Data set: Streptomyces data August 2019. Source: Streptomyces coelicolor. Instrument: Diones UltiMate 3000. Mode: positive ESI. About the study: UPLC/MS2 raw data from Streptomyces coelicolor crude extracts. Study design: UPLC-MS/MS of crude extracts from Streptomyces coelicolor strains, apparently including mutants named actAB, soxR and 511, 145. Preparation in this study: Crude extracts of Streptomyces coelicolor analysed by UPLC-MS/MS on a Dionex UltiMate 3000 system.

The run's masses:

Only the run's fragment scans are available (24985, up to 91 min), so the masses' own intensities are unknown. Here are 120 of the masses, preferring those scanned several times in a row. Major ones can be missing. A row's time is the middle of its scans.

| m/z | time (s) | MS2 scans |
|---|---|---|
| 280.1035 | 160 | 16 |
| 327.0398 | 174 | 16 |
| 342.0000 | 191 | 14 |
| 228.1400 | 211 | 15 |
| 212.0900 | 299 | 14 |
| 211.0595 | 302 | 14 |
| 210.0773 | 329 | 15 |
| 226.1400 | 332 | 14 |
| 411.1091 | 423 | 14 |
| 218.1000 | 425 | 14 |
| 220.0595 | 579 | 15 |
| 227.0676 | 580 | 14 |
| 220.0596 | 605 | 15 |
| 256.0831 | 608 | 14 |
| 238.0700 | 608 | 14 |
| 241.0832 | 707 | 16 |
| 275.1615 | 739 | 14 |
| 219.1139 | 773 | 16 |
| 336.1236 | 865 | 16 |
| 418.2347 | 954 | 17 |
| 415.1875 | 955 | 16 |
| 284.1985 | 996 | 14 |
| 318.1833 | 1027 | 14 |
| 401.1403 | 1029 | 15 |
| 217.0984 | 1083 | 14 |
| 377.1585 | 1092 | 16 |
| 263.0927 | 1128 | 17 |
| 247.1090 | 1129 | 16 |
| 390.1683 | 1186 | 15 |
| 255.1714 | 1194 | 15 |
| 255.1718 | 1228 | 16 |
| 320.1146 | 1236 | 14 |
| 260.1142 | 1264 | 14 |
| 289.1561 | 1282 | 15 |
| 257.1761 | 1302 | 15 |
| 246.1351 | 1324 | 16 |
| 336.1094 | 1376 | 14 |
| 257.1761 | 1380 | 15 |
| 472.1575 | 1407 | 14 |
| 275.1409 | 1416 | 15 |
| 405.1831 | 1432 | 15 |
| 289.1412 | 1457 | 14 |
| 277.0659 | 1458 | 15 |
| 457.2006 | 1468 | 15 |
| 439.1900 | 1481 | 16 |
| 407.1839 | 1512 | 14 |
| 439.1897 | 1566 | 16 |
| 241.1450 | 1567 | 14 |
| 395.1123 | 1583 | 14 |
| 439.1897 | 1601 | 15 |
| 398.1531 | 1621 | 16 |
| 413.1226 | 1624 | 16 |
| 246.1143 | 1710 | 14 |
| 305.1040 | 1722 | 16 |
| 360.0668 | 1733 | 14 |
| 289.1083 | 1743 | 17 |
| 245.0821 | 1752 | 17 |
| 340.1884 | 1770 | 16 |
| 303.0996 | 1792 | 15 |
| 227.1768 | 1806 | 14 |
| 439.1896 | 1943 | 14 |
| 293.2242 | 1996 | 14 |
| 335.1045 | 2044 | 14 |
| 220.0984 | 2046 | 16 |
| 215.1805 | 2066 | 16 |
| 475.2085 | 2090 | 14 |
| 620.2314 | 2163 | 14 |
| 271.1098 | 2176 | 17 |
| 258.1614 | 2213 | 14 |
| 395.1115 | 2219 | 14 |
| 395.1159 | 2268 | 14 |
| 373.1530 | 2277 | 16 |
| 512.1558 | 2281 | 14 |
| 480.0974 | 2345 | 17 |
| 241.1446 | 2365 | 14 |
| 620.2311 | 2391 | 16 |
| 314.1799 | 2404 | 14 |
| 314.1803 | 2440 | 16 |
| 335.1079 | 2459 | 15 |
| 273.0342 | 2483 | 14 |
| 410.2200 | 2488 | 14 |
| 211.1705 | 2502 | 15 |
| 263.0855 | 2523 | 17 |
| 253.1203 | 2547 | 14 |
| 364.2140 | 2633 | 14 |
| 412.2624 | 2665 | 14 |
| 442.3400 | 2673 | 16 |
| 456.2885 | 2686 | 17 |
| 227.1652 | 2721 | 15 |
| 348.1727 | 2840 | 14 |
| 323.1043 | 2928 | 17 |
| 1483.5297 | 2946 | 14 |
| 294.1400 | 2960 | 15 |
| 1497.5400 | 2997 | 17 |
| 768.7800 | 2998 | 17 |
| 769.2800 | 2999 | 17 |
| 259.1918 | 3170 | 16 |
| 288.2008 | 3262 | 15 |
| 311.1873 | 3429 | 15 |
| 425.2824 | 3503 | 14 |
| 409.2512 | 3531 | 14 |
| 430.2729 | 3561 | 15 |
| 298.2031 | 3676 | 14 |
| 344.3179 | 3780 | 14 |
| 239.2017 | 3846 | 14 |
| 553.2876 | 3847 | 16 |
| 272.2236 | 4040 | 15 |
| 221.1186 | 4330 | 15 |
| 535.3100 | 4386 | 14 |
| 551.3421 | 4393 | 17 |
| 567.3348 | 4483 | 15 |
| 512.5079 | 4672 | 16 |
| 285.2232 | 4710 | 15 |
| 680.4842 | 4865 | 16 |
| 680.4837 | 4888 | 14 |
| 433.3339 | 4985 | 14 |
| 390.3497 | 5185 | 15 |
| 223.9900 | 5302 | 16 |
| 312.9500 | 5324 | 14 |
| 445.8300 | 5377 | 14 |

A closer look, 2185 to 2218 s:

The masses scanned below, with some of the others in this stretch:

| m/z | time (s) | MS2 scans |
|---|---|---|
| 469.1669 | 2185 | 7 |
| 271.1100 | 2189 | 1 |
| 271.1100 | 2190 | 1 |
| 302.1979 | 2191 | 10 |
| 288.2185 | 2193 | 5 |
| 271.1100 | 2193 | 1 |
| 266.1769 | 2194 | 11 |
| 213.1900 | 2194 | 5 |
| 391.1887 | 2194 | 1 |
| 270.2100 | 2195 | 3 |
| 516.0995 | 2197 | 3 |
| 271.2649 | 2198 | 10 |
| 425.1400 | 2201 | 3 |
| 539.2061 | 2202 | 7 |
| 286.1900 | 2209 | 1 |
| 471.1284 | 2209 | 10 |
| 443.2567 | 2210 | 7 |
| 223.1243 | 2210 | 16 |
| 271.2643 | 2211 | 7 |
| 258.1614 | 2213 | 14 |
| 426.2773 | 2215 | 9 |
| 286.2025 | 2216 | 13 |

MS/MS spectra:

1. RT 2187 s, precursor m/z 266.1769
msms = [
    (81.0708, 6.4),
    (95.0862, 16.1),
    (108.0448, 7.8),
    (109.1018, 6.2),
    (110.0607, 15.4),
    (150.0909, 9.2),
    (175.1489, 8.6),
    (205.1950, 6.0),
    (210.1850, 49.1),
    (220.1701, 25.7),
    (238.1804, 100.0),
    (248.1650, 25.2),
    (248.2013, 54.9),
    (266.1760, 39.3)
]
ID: Composition C15H24NO3+; not identified further. Confidence 0.99.
Peak formulas, by exact mass: 81.0708 C6H9+; 95.0862 C7H11+; 108.0448 C6H6NO+; 109.1018 C8H13+; 110.0607 C6H8NO+; 150.0909 C9H12NO+; 175.1489 C13H19+ (loss of C2H5NO3); 210.1850 C13H24NO+ (loss of C2O2); 220.1701 C14H22NO+ (loss of CH2O2); 238.1804 C14H24NO2+ (loss of CO); 248.1650 C15H22NO2+ (loss of H2O); 266.1760 C15H24NO3+ precursor

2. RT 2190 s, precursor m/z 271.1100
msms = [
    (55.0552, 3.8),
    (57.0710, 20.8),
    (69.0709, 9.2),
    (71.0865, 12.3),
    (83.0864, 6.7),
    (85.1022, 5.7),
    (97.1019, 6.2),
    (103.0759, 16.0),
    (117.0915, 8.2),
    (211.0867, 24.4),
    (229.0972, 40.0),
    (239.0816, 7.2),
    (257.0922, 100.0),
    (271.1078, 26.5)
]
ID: Likely formula C15H14N2O3 ([M+H]+, ion C15H15N2O3+). Confidence 0.94.
Peak formulas, by exact mass: 57.0710 C4H9+; 69.0709 C5H9+; 211.0867 C13H11N2O+ (loss of C2H4O2); 229.0972 C13H13N2O2+ (loss of C2H2O); 239.0816 C14H11N2O2+ (loss of CH4O); 257.0922 C14H13N2O3+ (loss of CH2); 271.1078 C15H15N2O3+ precursor
Structure candidates for C15H14N2O3 [M+H]+, most likely first: Sphecoline C, COC(=O)c1cc2c([nH]c3ccccc32)c(C(C)O)n1, p=0.13; COC(=O)c1cc2c([nH]c3ccccc32)c(CCO)n1 (in silico), p=0.04; none of these, p=0.83

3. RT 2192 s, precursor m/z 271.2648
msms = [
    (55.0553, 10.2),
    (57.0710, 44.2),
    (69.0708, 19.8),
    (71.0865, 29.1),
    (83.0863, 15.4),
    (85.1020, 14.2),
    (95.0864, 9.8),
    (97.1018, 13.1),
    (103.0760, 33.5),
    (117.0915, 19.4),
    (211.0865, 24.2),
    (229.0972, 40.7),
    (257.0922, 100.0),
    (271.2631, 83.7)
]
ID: Likely formula C17H34O2 ([M+H]+, ion C17H35O2+). Confidence 0.93. Likely class: Fatty Acyls.
Peak formulas, by exact mass: 55.0553 C4H7+; 57.0710 C4H9+; 69.0708 C5H9+; 71.0865 C5H11+; 83.0863 C6H11+; 85.1020 C6H13+; 95.0864 C7H11+; 97.1018 C7H13+; 103.0760 C5H11O2+; 117.0915 C6H13O2+; 271.2631 C17H35O2+ precursor
Structure candidates for C17H34O2 [M+H]+, most likely first: Methyl hexadecanoate, CCCCCCCCCCCCCCCC(=O)OC, p=0.36; none of these, p=0.64

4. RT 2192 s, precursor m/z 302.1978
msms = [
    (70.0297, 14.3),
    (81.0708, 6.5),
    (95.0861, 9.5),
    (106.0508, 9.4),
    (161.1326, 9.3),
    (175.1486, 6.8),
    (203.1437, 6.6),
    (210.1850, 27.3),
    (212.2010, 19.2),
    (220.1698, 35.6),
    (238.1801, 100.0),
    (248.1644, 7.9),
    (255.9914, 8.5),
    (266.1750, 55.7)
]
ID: Likely formula C15H27NO5 ([M+H]+, ion C15H28NO5+). Confidence 0.97.
Peak formulas, by exact mass: 70.0297 C3H4NO+; 81.0708 C6H9+; 95.0861 C7H11+; 106.0508 C3H8NO3+; 161.1326 C12H17+; 175.1486 C13H19+; 203.1437 C14H19O+; 210.1850 C13H24NO+ (loss of C2H4O4); 212.2010 C13H26NO+ (loss of C2H2O4); 220.1698 C14H22NO+; 238.1801 C14H24NO2+ (loss of CH2O2 + H2O); 248.1644 C15H22NO2+ (loss of 3 H2O); 266.1750 C15H24NO3+ (loss of 2 H2O)

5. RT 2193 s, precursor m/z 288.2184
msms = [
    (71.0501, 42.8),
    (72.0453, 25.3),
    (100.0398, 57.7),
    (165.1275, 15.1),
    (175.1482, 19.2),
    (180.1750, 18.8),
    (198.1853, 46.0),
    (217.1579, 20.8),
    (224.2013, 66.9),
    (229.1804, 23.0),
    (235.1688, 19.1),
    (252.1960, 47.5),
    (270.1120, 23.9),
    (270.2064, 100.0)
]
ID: Composition C15H30NO4+; not identified further. Confidence 1.00.
Peak formulas, by exact mass: 71.0501 C4H7O+; 72.0453 C3H6NO+; 100.0398 C4H6NO2+; 175.1482 C13H19+; 180.1750 C12H22N+; 198.1853 C12H24NO+ (loss of C3H6O3); 224.2013 C14H26NO+ (loss of CH2O2 + H2O); 229.1804 C13H25O3+ (loss of C2H5NO); 235.1688 C15H23O2+ (loss of 2 H2O + NH3); 252.1960 C15H26NO2+ (loss of 2 H2O); 270.2064 C15H28NO3+ (loss of H2O)

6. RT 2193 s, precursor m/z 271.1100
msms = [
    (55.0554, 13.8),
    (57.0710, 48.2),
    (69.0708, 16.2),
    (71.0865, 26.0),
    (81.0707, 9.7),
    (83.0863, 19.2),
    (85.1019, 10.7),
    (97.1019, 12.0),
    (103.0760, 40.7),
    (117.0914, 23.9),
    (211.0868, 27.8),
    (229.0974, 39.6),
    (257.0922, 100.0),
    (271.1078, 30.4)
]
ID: Likely formula C15H14N2O3 ([M+H]+, ion C15H15N2O3+). A better scan would help confirm this. Confidence 0.92.
Peak formulas, by exact mass: 55.0554 C4H7+; 57.0710 C4H9+; 69.0708 C5H9+; 81.0707 C6H9+; 211.0868 C13H11N2O+ (loss of C2H4O2); 229.0974 C13H13N2O2+ (loss of C2H2O); 257.0922 C14H13N2O3+ (loss of CH2); 271.1078 C15H15N2O3+ precursor
Structure candidates for C15H14N2O3 [M+H]+, most likely first: Sphecoline C, COC(=O)c1cc2c([nH]c3ccccc32)c(C(C)O)n1, p=0.13; COC(=O)c1cc2c([nH]c3ccccc32)c(CCO)n1 (in silico), p=0.03; none of these, p=0.84

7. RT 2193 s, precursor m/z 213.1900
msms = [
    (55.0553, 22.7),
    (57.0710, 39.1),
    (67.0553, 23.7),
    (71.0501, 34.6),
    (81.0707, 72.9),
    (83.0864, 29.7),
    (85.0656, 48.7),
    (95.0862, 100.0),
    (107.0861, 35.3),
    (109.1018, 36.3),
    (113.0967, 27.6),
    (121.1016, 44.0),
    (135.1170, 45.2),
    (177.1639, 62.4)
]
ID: Unknown.

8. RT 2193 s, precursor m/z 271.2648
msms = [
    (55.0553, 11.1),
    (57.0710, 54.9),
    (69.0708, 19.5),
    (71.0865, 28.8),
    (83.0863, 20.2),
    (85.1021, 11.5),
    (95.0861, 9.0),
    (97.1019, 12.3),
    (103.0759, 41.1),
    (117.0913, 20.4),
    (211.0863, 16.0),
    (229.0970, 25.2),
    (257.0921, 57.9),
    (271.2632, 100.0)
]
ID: Likely formula C17H34O2 ([M+H]+, ion C17H35O2+). Confidence 0.95.
Peak formulas, by exact mass: 55.0553 C4H7+; 57.0710 C4H9+; 69.0708 C5H9+; 71.0865 C5H11+; 83.0863 C6H11+; 85.1021 C6H13+; 95.0861 C7H11+; 97.1019 C7H13+; 103.0759 C5H11O2+; 117.0913 C6H13O2+; 271.2632 C17H35O2+ precursor
Structure candidates for C17H34O2 [M+H]+, most likely first: Methyl hexadecanoate, CCCCCCCCCCCCCCCC(=O)OC, p=0.37; none of these, p=0.63

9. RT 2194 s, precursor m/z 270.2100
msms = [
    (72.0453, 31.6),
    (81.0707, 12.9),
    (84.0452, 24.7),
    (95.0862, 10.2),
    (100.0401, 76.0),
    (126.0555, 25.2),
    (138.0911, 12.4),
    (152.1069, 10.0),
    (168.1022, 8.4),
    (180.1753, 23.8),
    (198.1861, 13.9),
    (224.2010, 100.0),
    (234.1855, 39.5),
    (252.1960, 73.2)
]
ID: Best ion formula, uncertain: C15H28NO3+. Confidence 0.77.
Peak formulas, by exact mass: 72.0453 C3H6NO+; 81.0707 C6H9+; 84.0452 C4H6NO+; 95.0862 C7H11+; 100.0401 C4H6NO2+; 126.0555 C6H8NO2+; 138.0911 C8H12NO+; 152.1069 C9H14NO+; 168.1022 C9H14NO2+; 180.1753 C12H22N+ (loss of C3H6O3); 198.1861 C12H24NO+ (loss of C3H4O2); 224.2010 C14H26NO+ (loss of CH2O2); 234.1855 C15H24NO+ (loss of 2 H2O); 252.1960 C15H26NO2+ (loss of H2O)

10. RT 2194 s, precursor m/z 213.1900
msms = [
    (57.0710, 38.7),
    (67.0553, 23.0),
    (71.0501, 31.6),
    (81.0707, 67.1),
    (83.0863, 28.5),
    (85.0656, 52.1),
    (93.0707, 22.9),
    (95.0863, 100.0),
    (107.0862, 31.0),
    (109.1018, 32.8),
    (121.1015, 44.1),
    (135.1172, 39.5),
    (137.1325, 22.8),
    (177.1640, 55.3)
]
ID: Unknown.

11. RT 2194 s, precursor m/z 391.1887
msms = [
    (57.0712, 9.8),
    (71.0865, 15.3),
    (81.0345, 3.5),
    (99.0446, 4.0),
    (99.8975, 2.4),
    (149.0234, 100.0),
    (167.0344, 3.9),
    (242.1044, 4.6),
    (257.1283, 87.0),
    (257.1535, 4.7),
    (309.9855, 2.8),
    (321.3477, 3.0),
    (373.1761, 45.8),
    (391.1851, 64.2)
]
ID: Best ion formula, uncertain: C20H27N2O6+. Confidence 0.61.
Peak formulas, by exact mass: 71.0865 C5H11+; 149.0234 C8H5O3+; 242.1044 C11H16NO5+; 257.1283 C15H17N2O2+; 257.1535 C17H21O2+; 373.1761 C20H25N2O5+ (loss of H2O); 391.1851 C20H27N2O6+ precursor

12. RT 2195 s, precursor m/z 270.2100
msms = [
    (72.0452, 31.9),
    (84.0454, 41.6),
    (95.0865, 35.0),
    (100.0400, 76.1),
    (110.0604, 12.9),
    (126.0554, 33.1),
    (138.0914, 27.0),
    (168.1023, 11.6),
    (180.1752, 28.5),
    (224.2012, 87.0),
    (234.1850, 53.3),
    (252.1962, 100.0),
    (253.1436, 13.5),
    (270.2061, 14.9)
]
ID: Best ion formula, uncertain: C15H28NO3+. Confidence 0.77.
Peak formulas, by exact mass: 72.0452 C3H6NO+; 84.0454 C4H6NO+; 95.0865 C7H11+; 100.0400 C4H6NO2+; 110.0604 C6H8NO+; 126.0554 C6H8NO2+; 138.0914 C8H12NO+; 168.1023 C9H14NO2+; 180.1752 C12H22N+ (loss of C3H6O3); 224.2012 C14H26NO+ (loss of CH2O2); 234.1850 C15H24NO+ (loss of 2 H2O); 252.1962 C15H26NO2+ (loss of H2O); 270.2061 C15H28NO3+ precursor

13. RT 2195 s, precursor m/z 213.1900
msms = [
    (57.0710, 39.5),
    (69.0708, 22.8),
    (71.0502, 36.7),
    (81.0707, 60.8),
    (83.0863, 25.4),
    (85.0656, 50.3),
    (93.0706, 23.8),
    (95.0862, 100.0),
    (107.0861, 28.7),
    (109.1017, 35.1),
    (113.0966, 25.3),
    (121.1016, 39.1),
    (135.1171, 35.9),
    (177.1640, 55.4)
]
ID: Not annotated.

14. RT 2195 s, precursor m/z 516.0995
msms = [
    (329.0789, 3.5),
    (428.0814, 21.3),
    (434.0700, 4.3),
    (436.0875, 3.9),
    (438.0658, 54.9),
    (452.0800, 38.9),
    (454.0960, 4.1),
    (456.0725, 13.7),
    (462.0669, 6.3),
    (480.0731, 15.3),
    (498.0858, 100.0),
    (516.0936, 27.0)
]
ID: Losses from the precursor: H2O to 498.0858, CH2O2 + H2O to 452.0800.

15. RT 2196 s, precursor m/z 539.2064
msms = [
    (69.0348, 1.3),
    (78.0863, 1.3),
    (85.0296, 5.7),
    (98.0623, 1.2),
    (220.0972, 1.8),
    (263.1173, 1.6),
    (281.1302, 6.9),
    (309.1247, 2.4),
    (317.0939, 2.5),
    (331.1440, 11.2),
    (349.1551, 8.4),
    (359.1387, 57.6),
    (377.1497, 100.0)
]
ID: Losses from the precursor: C6H10O5 to 377.1497. Low-mass fragments fit 85.0296 C4H5O2+.

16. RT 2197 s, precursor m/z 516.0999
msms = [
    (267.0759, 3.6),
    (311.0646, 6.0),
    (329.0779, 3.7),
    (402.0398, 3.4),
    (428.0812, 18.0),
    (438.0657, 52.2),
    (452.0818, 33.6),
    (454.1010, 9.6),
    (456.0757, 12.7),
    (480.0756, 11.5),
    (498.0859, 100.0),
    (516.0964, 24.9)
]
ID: Losses from the precursor: H2O to 498.0859, 2 H2O to 480.0756, C2H4O2 to 456.0757, CH2O2 + H2O to 452.0818.

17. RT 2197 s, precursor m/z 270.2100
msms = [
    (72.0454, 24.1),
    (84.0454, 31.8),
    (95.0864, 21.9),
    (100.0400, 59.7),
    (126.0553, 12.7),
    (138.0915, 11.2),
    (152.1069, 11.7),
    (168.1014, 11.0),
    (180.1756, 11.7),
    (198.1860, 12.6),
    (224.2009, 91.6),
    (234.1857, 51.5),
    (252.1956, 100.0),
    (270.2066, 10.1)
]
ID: Best ion formula, uncertain: C15H28NO3+. Confidence 0.77.
Peak formulas, by exact mass: 72.0454 C3H6NO+; 84.0454 C4H6NO+; 95.0864 C7H11+; 100.0400 C4H6NO2+; 126.0553 C6H8NO2+; 138.0915 C8H12NO+; 152.1069 C9H14NO+; 168.1014 C9H14NO2+; 180.1756 C12H22N+ (loss of C3H6O3); 198.1860 C12H24NO+ (loss of C3H4O2); 224.2009 C14H26NO+ (loss of CH2O2); 234.1857 C15H24NO+ (loss of 2 H2O); 252.1956 C15H26NO2+ (loss of H2O); 270.2066 C15H28NO3+ precursor

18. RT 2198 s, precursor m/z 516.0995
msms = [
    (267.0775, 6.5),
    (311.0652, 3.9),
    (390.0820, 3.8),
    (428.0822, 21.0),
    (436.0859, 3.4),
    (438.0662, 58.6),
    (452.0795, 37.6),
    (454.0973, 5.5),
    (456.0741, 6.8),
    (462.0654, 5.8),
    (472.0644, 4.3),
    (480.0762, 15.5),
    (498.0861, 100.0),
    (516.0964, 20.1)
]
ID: Formula candidates: C18H23NNaO15+, score 0.82; C24H22NO10S+, score 0.10. The first would be C18H23NO15 as [M+Na]+. If C18H23NNaO15+: peaks explained: 498.0861 C18H21NNaO14+, 456.0741 C16H19NNaO13+, 454.0973 C17H21NNaO12+, 452.0795 C17H19NNaO12+. Losses from the precursor: H2O to 498.0861, 2 H2O to 480.0762.

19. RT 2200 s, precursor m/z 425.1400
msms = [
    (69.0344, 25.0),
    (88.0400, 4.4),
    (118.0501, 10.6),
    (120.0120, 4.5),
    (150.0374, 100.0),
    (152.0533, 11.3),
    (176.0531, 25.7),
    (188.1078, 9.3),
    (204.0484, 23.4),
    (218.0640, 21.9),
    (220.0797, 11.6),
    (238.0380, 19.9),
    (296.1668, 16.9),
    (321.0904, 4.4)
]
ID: Formula candidates: C19H25N2O7S+, score 0.33. Low-mass fragments fit 118.0501 C4H8NO3+, 69.0344 C4H5O+.

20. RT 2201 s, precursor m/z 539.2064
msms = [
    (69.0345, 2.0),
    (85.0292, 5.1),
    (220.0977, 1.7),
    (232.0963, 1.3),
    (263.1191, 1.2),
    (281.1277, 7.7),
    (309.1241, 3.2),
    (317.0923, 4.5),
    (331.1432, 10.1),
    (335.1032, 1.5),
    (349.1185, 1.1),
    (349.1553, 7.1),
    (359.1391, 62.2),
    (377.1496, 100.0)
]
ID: Losses from the precursor: C6H10O5 to 377.1496, C6H12O6 to 359.1391. Low-mass fragments fit 85.0292 C4H5O2+.

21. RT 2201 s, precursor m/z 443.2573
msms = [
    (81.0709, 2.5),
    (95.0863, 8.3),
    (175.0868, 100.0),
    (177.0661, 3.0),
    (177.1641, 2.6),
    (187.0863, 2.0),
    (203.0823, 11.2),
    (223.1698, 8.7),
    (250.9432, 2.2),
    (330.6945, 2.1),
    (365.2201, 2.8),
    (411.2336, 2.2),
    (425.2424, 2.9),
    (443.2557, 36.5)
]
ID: Best ion formula, uncertain: C25H35N2O5+. Confidence 0.85.
Peak formulas, by exact mass: 95.0863 C7H11+; 175.0868 C10H11N2O+; 203.0823 C11H11N2O2+; 223.1698 C14H23O2+; 443.2557 C25H35N2O5+ precursor

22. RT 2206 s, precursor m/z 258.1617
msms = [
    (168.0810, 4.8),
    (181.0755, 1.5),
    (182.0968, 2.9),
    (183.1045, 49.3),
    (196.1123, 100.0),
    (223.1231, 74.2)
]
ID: Ion C15H20N3O+; neutral C15H19N3O, RDBE 8; structure open.
Peak formulas, by exact mass: 168.0810 C12H10N+ (loss of C3H10N2O); 183.1045 C13H13N+•; 196.1123 C14H14N+ (loss of CH6N2O); 223.1231 C15H15N2+ (loss of H2O + NH3)

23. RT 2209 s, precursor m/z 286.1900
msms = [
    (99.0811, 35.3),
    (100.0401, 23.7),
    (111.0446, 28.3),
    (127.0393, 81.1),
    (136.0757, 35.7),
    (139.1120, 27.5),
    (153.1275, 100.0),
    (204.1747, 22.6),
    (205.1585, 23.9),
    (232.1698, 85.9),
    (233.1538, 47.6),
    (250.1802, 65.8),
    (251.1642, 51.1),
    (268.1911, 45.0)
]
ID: Low-mass fragments fit 99.0811 C6H11O+.

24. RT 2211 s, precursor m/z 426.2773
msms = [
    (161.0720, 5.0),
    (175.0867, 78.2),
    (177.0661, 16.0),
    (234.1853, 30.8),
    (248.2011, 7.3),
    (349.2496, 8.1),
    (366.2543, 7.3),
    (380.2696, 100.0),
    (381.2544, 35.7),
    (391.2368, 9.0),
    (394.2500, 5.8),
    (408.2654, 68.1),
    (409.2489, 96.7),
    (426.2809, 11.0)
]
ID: Composition C25H36N3O3+; not identified further. Confidence 1.00.
Peak formulas, by exact mass: 161.0720 C9H9N2O+; 175.0867 C10H11N2O+; 177.0661 C9H9N2O2+; 234.1853 C15H24NO+; 248.2011 C16H26NO+; 349.2496 C20H33N2O3+ (loss of C5H3N); 366.2543 C23H32N3O+ (loss of C2H4O2); 380.2696 C24H34N3O+ (loss of CH2O2); 381.2544 C24H33N2O2+ (loss of CH3NO); 394.2500 C24H32N3O2+ (loss of CH4O); 408.2654 C25H34N3O2+ (loss of H2O); 409.2489 C25H33N2O3+ (loss of NH3); 426.2809 C25H36N3O3+ precursor

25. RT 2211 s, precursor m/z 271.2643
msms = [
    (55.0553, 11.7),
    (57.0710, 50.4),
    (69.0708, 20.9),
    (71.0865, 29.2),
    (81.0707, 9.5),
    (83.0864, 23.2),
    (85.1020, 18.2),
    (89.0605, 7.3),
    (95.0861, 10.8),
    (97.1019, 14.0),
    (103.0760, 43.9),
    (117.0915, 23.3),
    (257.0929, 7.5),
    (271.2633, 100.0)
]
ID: Likely formula C17H34O2 ([M+H]+, ion C17H35O2+). Confidence 0.99. Likely class: Fatty Acyls.
Peak formulas, by exact mass: 55.0553 C4H7+; 57.0710 C4H9+; 69.0708 C5H9+; 71.0865 C5H11+; 81.0707 C6H9+; 83.0864 C6H11+; 85.1020 C6H13+; 95.0861 C7H11+; 97.1019 C7H13+; 103.0760 C5H11O2+; 117.0915 C6H13O2+; 271.2633 C17H35O2+ precursor
Structure candidates for C17H34O2 [M+H]+, most likely first: Methyl hexadecanoate, CCCCCCCCCCCCCCCC(=O)OC, p=0.38; none of these, p=0.62

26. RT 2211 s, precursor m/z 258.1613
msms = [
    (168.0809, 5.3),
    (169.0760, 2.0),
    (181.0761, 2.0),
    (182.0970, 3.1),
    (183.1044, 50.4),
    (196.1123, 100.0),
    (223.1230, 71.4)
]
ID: Ion C15H20N3O+; neutral C15H19N3O, RDBE 8; structure open.
Peak formulas, by exact mass: 168.0809 C12H10N+ (loss of C3H10N2O); 183.1044 C13H13N+•; 196.1123 C14H14N+ (loss of CH6N2O); 223.1230 C15H15N2+ (loss of H2O + NH3)

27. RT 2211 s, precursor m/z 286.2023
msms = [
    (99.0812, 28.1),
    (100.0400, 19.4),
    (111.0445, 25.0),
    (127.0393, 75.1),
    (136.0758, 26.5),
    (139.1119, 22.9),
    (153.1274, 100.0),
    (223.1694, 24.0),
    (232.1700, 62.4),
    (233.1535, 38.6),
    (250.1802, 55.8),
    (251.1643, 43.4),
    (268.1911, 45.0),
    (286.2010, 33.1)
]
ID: Composition C15H28NO4+; not identified further. Confidence 1.00.
Peak formulas, by exact mass: 99.0812 C6H11O+; 100.0400 C4H6NO2+; 111.0445 C6H7O2+; 127.0393 C6H7O3+; 136.0758 C8H10NO+; 139.1119 C9H15O+; 153.1274 C10H17O+; 223.1694 C14H23O2+ (loss of CH5NO2); 232.1700 C15H22NO+ (loss of 3 H2O); 233.1535 C15H21O2+ (loss of 2 H2O + NH3); 250.1802 C15H24NO2+ (loss of 2 H2O); 251.1643 C15H23O3+ (loss of H2O + NH3); 268.1911 C15H26NO3+ (loss of H2O); 286.2010 C15H28NO4+ precursor

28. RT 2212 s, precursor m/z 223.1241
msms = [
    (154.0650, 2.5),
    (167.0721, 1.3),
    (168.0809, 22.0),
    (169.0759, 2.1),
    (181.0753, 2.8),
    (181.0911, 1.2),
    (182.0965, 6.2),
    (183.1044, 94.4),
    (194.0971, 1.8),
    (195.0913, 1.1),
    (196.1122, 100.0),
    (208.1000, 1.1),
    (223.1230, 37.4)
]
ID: Composition C15H15N2+; not identified further. Confidence 1.00.
Peak formulas, by exact mass: 168.0809 C12H10N+ (loss of C3H5N); 182.0965 C13H12N+ (loss of C2H3N); 183.1044 C13H13N+•; 196.1122 C14H14N+ (loss of HCN); 223.1230 C15H15N2+ precursor

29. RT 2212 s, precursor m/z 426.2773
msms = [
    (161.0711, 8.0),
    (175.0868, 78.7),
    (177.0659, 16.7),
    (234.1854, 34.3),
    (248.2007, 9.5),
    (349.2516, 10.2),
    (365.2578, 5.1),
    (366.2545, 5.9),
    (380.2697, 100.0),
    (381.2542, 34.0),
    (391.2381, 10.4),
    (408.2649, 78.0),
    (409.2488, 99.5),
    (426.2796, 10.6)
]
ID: Composition C25H36N3O3+; not identified further. Confidence 1.00.
Peak formulas, by exact mass: 161.0711 C9H9N2O+; 175.0868 C10H11N2O+; 177.0659 C9H9N2O2+; 234.1854 C15H24NO+; 248.2007 C16H26NO+; 365.2578 C24H33N2O+ (loss of CH3NO2); 366.2545 C23H32N3O+ (loss of C2H4O2); 380.2697 C24H34N3O+ (loss of CH2O2); 381.2542 C24H33N2O2+ (loss of CH3NO); 391.2381 C25H31N2O2+ (loss of H2O + NH3); 408.2649 C25H34N3O2+ (loss of H2O); 409.2488 C25H33N2O3+ (loss of NH3); 426.2796 C25H36N3O3+ precursor

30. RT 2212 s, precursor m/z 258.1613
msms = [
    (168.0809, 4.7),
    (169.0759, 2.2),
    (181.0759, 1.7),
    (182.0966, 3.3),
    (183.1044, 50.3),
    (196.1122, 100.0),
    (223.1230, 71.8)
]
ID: Level 4: C15H19N3O | [M+H]+.
Peak formulas, by exact mass: 168.0809 C12H10N+ (loss of C3H10N2O); 183.1044 C13H13N+•; 196.1122 C14H14N+ (loss of CH6N2O); 223.1230 C15H15N2+ (loss of H2O + NH3)

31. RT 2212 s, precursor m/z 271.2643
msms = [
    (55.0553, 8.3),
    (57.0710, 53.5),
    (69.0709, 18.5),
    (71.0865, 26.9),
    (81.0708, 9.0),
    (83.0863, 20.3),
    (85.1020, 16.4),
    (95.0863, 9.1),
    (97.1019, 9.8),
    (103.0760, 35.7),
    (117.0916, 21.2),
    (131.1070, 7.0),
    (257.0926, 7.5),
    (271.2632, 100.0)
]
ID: Likely formula C17H34O2 ([M+H]+, ion C17H35O2+). Confidence 0.99. Likely class: Fatty Acyls.
Peak formulas, by exact mass: 55.0553 C4H7+; 57.0710 C4H9+; 69.0709 C5H9+; 71.0865 C5H11+; 81.0708 C6H9+; 83.0863 C6H11+; 85.1020 C6H13+; 95.0863 C7H11+; 97.1019 C7H13+; 103.0760 C5H11O2+; 117.0916 C6H13O2+; 131.1070 C7H15O2+; 271.2632 C17H35O2+ precursor
Structure candidates for C17H34O2 [M+H]+, most likely first: Methyl hexadecanoate, CCCCCCCCCCCCCCCC(=O)OC, p=0.38; none of these, p=0.62

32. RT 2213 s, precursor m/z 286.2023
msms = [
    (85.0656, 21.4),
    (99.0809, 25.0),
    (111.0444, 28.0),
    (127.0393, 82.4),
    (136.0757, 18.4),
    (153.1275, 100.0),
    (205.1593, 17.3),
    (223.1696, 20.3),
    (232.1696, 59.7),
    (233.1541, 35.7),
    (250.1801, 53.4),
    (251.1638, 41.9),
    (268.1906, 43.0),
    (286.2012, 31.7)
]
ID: Composition C15H28NO4+; not identified further. Confidence 1.00.
Peak formulas, by exact mass: 85.0656 C5H9O+; 99.0809 C6H11O+; 111.0444 C6H7O2+; 127.0393 C6H7O3+; 136.0757 C8H10NO+; 153.1275 C10H17O+; 205.1593 C14H21O+; 223.1696 C14H23O2+ (loss of CH5NO2); 232.1696 C15H22NO+ (loss of 3 H2O); 233.1541 C15H21O2+ (loss of 2 H2O + NH3); 250.1801 C15H24NO2+ (loss of 2 H2O); 251.1638 C15H23O3+ (loss of H2O + NH3); 268.1906 C15H26NO3+ (loss of H2O); 286.2012 C15H28NO4+ precursor

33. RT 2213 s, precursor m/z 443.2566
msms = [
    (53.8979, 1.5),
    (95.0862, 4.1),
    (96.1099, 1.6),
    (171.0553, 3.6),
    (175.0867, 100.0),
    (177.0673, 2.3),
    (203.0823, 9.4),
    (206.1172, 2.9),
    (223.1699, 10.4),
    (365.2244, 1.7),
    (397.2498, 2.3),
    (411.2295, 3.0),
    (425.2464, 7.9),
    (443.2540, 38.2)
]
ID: Best ion formula, uncertain: C25H35N2O5+. Confidence 0.85.
Peak formulas, by exact mass: 95.0862 C7H11+; 175.0867 C10H11N2O+; 203.0823 C11H11N2O2+; 223.1699 C14H23O2+; 425.2464 C25H33N2O4+ (loss of H2O); 443.2540 C25H35N2O5+ precursor

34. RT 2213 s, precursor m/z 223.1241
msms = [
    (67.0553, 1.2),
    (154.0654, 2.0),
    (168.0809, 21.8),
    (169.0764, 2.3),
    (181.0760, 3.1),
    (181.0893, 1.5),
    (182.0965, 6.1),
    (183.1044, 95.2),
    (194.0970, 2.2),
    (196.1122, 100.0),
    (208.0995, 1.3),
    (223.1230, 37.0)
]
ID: Composition C15H15N2+; not identified further. Confidence 1.00.
Peak formulas, by exact mass: 168.0809 C12H10N+ (loss of C3H5N); 182.0965 C13H12N+ (loss of C2H3N); 183.1044 C13H13N+•; 196.1122 C14H14N+ (loss of HCN); 223.1230 C15H15N2+ precursor

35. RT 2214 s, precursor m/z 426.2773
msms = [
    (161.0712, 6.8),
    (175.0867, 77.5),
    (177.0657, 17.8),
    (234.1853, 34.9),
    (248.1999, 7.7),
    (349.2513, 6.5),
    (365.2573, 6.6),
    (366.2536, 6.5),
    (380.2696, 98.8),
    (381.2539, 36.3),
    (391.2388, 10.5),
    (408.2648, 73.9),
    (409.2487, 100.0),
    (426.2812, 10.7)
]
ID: Composition C25H36N3O3+; not identified further. Confidence 1.00.
Peak formulas, by exact mass: 161.0712 C9H9N2O+; 175.0867 C10H11N2O+; 177.0657 C9H9N2O2+; 234.1853 C15H24NO+; 349.2513 C20H33N2O3+ (loss of C5H3N); 366.2536 C23H32N3O+ (loss of C2H4O2); 380.2696 C24H34N3O+ (loss of CH2O2); 381.2539 C24H33N2O2+ (loss of CH3NO); 391.2388 C25H31N2O2+ (loss of H2O + NH3); 408.2648 C25H34N3O2+ (loss of H2O); 409.2487 C25H33N2O3+ (loss of NH3); 426.2812 C25H36N3O3+ precursor

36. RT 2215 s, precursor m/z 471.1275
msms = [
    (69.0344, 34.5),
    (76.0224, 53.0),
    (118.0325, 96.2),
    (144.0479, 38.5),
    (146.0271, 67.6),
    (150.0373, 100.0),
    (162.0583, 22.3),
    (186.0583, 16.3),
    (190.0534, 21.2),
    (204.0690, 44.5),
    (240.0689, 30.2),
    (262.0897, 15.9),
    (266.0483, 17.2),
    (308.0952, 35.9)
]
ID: Likely formula C20H26N2O7S2 ([M+H]+, ion C20H27N2O7S2+). Confidence 0.80.
Peak formulas, by exact mass: 69.0344 C4H5O+; 76.0224 C2H6NS+; 118.0325 C4H8NOS+; 144.0479 C6H10NOS+; 146.0271 C5H8NO2S+; 150.0373 C8H8NS+; 162.0583 C6H12NO2S+; 186.0583 C8H12NO2S+; 190.0534 C7H12NO3S+; 204.0690 C8H14NO3S+; 240.0689 C11H14NO3S+; 262.0897 C14H16NO2S+; 266.0483 C12H12NO4S+; 308.0952 C15H18NO4S+

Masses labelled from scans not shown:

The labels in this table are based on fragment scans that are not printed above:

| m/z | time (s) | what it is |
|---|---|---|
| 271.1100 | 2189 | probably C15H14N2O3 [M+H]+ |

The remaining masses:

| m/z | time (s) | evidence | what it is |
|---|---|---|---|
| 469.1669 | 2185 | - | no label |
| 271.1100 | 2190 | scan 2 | probably C15H14N2O3 [M+H]+ |
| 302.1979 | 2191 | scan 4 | probably C15H27NO5 [M+H]+ |
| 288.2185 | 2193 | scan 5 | C15H30NO4+ |
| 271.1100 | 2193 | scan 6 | probably C15H14N2O3 [M+H]+ |
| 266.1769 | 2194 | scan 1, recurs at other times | C15H24NO3+ (perhaps background, or a peak's tail) |
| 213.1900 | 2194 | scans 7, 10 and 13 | no label |
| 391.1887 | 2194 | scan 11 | tentatively C20H27N2O6+ |
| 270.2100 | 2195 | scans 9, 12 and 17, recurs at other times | tentatively C15H28NO3+ (perhaps background, or a peak's tail) |
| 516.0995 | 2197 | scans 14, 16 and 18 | no label |
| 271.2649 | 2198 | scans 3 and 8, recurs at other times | probably C17H34O2 [M+H]+ (perhaps background, or a peak's tail) |
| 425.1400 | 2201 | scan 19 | no label |
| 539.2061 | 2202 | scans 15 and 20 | no label |
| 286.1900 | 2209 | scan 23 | no label |
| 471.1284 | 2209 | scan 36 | probably C20H26N2O7S2 [M+H]+ |
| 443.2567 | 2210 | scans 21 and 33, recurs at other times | tentatively C25H35N2O5+ (perhaps background, or a peak's tail) |
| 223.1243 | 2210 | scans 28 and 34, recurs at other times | C15H15N2+ (perhaps background, or a peak's tail) |
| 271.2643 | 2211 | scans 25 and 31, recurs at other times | probably C17H34O2 [M+H]+ (perhaps background, or a peak's tail) |
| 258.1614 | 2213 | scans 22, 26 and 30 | probably C15H19N3O [M+H]+ |
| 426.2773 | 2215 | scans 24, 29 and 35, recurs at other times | C25H36N3O3+ (perhaps background, or a peak's tail) |
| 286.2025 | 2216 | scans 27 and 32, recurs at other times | C15H28NO4+ (perhaps background, or a peak's tail) |